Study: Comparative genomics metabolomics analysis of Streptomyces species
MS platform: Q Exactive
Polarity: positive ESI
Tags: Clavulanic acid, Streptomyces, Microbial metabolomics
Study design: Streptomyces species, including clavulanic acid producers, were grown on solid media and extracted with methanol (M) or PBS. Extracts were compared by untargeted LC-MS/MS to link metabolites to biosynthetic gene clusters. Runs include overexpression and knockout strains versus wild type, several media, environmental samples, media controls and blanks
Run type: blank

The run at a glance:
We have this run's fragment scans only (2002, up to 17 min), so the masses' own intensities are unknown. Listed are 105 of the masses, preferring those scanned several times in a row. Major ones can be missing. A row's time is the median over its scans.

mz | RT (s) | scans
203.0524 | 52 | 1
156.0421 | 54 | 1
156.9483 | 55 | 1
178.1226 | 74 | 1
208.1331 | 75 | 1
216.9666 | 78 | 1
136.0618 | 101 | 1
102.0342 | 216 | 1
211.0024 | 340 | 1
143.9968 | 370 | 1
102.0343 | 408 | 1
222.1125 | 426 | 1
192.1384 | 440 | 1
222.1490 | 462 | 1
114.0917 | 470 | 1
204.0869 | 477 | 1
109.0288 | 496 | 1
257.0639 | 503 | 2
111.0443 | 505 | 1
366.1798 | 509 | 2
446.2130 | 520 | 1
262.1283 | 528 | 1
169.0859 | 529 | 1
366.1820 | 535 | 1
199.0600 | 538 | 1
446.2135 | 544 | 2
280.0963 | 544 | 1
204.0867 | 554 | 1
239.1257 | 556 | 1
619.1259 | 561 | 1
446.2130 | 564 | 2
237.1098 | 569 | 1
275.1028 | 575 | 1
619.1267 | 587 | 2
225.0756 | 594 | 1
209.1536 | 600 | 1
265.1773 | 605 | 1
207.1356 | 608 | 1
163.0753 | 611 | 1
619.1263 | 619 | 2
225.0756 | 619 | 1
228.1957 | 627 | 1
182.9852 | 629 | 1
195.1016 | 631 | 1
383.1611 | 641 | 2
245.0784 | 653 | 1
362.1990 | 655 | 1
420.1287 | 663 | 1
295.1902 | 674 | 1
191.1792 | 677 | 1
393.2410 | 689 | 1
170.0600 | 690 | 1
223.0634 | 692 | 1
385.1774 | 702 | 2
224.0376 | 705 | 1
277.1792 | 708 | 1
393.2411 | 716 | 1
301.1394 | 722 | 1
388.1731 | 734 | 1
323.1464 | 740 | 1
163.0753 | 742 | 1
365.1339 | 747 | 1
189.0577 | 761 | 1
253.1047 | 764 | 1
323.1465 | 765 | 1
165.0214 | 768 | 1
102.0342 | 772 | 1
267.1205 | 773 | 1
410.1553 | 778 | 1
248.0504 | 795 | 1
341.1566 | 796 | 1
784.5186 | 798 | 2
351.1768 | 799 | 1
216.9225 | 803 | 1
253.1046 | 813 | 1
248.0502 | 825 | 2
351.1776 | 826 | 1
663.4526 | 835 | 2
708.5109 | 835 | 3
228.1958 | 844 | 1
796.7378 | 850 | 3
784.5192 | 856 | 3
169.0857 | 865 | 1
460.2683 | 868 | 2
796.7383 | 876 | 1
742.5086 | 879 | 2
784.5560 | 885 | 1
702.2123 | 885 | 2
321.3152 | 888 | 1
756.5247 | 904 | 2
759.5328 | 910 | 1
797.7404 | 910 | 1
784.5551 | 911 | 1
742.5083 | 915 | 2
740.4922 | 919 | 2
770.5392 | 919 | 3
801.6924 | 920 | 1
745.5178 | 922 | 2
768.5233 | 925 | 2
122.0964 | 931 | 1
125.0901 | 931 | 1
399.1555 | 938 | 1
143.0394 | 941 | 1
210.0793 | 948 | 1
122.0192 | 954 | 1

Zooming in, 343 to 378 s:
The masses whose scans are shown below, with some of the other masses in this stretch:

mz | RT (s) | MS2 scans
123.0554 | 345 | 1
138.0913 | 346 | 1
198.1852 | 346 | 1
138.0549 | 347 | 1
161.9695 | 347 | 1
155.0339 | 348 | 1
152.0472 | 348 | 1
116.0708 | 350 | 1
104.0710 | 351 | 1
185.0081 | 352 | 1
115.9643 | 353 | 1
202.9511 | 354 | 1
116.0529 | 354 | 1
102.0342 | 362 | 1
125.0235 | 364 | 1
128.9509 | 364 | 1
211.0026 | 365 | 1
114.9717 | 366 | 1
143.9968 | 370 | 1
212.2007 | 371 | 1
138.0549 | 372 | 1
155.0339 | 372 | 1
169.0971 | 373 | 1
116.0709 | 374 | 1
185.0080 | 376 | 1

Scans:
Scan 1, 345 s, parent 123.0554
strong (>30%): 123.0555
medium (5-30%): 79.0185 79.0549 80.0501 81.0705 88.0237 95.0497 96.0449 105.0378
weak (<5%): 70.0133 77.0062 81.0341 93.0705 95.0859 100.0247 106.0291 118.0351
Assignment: Composition C6H7N2O+; not identified further.

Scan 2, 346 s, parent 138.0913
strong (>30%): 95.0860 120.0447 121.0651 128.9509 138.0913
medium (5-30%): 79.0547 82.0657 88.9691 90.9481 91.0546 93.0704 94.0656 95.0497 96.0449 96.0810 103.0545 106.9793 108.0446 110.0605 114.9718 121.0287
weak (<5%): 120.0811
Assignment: Composition C8H12NO+; not identified further.
Peak formulas, by exact mass:
138.0913 C8H12NO+ precursor
121.0651 C8H9O+
120.0811 C8H10N+
110.0605 C6H8NO+
108.0446 C6H6NO+
103.0545 C8H7+
96.0810 C6H10N+
96.0449 C5H6NO+
95.0860 C7H11+
95.0497 C6H7O+
94.0656 C6H8N+
93.0704 C7H9+
91.0546 C7H7+
82.0657 C5H8N+
79.0547 C6H7+

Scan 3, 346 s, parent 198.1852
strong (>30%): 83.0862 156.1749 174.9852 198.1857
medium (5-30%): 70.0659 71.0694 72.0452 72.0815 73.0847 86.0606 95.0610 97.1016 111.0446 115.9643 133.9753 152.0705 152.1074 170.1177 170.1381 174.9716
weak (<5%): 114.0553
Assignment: Likely formula C12H23NO ([M+H]+, ion C12H24NO+). A better scan would help confirm this.
Peak formulas, by exact mass:
198.1857 C12H24NO+ precursor
156.1749 C10H22N+
97.1016 C7H13+
86.0606 C4H8NO+
83.0862 C6H11+
72.0815 C4H10N+
72.0452 C3H6NO+
70.0659 C4H8N+

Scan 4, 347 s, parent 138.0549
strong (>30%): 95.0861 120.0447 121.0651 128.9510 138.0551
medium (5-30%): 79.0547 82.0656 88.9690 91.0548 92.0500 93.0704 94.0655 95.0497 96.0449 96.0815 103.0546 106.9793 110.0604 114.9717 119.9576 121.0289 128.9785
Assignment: Composition C7H8NO2+; not identified further.

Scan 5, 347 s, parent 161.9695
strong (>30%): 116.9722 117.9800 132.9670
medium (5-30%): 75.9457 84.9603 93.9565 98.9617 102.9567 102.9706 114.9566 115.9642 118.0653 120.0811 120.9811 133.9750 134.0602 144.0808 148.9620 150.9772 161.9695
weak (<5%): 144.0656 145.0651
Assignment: Likely inorganic or metal-containing ion.

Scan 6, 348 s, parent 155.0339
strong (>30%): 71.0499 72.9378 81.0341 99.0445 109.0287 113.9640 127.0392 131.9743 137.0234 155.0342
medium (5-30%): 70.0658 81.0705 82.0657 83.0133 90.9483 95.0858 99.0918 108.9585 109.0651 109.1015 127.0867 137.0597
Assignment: Mass differences fit H2O to 137.0234, CO to 127.0392, CH2O2 to 109.0287, C2H2O3 to 81.0341. Fragments with one fitting formula: 127.0392 C6H7O3+, 109.0287 C6H5O2+, 99.0445 C5H7O2+, 83.0133 C4H3O2+, 81.0341 C5H5O+, 71.0499 C4H7O+. No formula scored well. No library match.

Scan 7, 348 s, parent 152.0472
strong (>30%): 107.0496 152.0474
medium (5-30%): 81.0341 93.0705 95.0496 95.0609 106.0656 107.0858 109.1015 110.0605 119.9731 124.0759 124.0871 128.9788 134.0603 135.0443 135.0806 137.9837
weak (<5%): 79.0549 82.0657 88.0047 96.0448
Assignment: Best ion formula, uncertain: C6H11KNO+. Another ion of the same compound would help confirm this.

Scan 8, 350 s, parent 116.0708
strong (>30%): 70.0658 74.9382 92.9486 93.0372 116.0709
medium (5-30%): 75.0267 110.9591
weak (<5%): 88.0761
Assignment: Likely Proline, O=C(O)C1CCCN1 (C5H9NO2, [M+H]+). Much of the strong signal is not assigned to this ion.

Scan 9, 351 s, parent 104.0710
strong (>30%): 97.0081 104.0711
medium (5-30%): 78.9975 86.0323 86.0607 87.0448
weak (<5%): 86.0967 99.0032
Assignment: Likely formula C4H9NO2 ([M+H]+, ion C4H10NO2+).

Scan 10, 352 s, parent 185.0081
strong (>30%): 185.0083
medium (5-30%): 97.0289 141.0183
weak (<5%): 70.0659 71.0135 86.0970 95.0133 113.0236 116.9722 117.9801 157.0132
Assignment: Mass differences fit CO2 to 141.0183. Fragments with one fitting formula: 97.0289 C5H5O2+, 95.0133 C5H3O2+. No formula scored well. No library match.

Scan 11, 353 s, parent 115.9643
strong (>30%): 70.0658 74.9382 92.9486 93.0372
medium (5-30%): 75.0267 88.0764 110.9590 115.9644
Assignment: Likely inorganic or metal-containing ion.

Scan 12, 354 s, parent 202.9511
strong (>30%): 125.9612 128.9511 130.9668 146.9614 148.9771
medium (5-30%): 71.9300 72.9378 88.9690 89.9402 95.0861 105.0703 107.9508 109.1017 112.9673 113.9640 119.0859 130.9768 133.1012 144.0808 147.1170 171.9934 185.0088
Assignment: Likely inorganic or metal-containing ion.

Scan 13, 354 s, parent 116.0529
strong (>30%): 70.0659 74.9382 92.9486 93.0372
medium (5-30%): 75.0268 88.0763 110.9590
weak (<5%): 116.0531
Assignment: Best ion formula, uncertain: C5H10NS+. This spectrum alone may not be enough to confirm it. Much of the strong signal is not assigned to this ion.

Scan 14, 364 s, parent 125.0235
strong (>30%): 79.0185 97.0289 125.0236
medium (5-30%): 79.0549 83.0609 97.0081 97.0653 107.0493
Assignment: Best ion formula, uncertain: C6H5O3+.
Peak formulas, by exact mass:
125.0236 C6H5O3+ precursor
97.0289 C5H5O2+
79.0185 C5H3O+
Candidates, with the chance of each:
O=C1C=CC(O)=CC1=O as [M+H]+ (in silico) 0.08
2,5-Furandicarboxaldehyde, O=Cc1ccc(C=O)o1 as [M+H]+ 0.06
cis,cis-muconic acid, O=C(O)C=CC=CC(=O)O as [M+H-H2O]+ 0.05
2-(5-oxofuran-2-ylidene)acetaldehyde, O=CC=C1C=CC(=O)O1 as [M+H]+ 0.03
none of these 0.78

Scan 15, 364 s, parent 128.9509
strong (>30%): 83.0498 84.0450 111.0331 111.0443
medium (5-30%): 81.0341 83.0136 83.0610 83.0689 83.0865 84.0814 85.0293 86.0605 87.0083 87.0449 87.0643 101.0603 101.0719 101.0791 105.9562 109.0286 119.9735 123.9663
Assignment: No formula scored well. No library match.

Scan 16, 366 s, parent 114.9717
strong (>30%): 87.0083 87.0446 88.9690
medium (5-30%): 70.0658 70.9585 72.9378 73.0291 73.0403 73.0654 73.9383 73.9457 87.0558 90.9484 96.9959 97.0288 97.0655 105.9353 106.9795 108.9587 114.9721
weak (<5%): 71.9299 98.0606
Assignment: Likely inorganic or metal-containing ion. A better scan would help confirm this.

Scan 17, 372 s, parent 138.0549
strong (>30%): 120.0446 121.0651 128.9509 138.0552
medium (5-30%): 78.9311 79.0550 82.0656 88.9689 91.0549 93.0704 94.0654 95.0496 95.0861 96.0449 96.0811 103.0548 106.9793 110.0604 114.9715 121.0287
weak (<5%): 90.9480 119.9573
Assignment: Composition C7H8NO2+; not identified further.

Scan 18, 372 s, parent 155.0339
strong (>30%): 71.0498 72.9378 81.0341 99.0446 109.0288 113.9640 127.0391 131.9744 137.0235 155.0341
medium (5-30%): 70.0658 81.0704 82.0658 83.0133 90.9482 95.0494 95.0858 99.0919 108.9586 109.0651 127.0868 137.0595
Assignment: Mass differences fit H2O to 137.0235, CO to 127.0391, CH2O2 to 109.0288, C2H2O3 to 81.0341. Fragments with one fitting formula: 127.0391 C6H7O3+, 109.0288 C6H5O2+, 99.0446 C5H7O2+, 95.0494 C6H7O+, 83.0133 C4H3O2+, 81.0341 C5H5O+, 71.0498 C4H7O+. No formula scored well. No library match.

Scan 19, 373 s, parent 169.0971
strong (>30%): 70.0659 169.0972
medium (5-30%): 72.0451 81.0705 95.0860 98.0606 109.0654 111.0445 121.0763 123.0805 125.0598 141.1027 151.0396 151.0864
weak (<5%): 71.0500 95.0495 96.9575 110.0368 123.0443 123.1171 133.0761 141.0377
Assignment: [M+H]+ of C8H12N2O2; best candidate, uncertain: Cyclo(-Ala-Pro), CC1N=C(O)C2CCCN2C1=O.
Peak formulas, by exact mass:
169.0972 C8H13N2O2+ precursor
151.0864 C8H11N2O+
141.1027 C7H13N2O+
133.0761 C8H9N2+
125.0598 C7H9O2+
123.0443 C7H7O2+
121.0763 C7H9N2+
111.0445 C6H7O2+
109.0654 C7H9O+
98.0606 C5H8NO+
95.0860 C7H11+
95.0495 C6H7O+
81.0705 C6H9+
72.0451 C3H6NO+
71.0500 C4H7O+
70.0659 C4H8N+
Candidates for C8H12N2O2 [M+H]+, with the chance of each:
Cyclo(-Ala-Pro), CC1N=C(O)C2CCCN2C1=O 0.61
none of these 0.39

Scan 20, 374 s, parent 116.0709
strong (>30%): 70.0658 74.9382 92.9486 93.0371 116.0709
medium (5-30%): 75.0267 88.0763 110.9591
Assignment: Likely Proline, O=C(O)C1CCCN1 (C5H9NO2, [M+H]+). Much of the strong signal is not assigned to this ion.

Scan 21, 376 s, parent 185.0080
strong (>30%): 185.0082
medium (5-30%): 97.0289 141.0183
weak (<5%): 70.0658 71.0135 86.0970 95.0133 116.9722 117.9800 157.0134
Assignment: Mass differences fit CO2 to 141.0183. Fragments with one fitting formula: 157.0134 C6H5O5+, 97.0289 C5H5O2+, 95.0133 C5H3O2+. No formula scored well. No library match.

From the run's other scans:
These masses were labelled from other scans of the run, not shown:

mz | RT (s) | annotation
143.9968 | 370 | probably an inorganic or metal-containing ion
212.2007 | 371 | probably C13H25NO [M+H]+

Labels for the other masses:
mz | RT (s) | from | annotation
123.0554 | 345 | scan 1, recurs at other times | probably C6H7N2O+ (perhaps background, or a peak's tail)
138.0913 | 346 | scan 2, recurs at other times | C8H12NO+ (perhaps background, or a peak's tail)
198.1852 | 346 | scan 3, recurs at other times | probably C12H23NO [M+H]+ (perhaps background, or a peak's tail)
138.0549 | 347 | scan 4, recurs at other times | probably C7H8NO2+ (perhaps background, or a peak's tail)
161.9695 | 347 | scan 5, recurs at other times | probably an inorganic or metal-containing ion (perhaps background, or a peak's tail)
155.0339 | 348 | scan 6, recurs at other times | unknown (perhaps background, or a peak's tail)
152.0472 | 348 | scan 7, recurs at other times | tentatively C6H11KNO+ (perhaps background, or a peak's tail)
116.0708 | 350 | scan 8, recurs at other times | likely Proline, C5H9NO2 [M+H]+ (the spectrum may be mixed) (perhaps background, or a peak's tail)
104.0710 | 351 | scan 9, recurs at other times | probably C4H9NO2 [M+H]+ (perhaps background, or a peak's tail)
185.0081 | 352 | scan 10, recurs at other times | unknown (perhaps background, or a peak's tail)
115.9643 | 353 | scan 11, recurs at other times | probably an inorganic or metal-containing ion (perhaps background, or a peak's tail)
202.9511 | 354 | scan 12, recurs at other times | probably an inorganic or metal-containing ion (perhaps background, or a peak's tail)
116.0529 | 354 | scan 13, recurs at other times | tentatively C5H10NS+ (the spectrum may be mixed) (perhaps background, or a peak's tail)
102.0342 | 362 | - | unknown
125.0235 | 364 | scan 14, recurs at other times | tentatively C6H5O3+ (perhaps background, or a peak's tail)
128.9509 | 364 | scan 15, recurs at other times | unknown (perhaps background, or a peak's tail)
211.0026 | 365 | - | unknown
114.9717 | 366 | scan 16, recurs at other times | probably an inorganic or metal-containing ion (perhaps background, or a peak's tail)
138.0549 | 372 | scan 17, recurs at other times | probably C7H8NO2+ (perhaps background, or a peak's tail)
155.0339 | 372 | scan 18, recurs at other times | unknown (perhaps background, or a peak's tail)
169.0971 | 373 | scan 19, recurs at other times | tentatively Cyclo(-Ala-Pro), C8H12N2O2 [M+H]+ (perhaps background, or a peak's tail)
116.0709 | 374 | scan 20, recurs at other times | likely Proline, C5H9NO2 [M+H]+ (the spectrum may be mixed) (perhaps background, or a peak's tail)
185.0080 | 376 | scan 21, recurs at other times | unknown (perhaps background, or a peak's tail)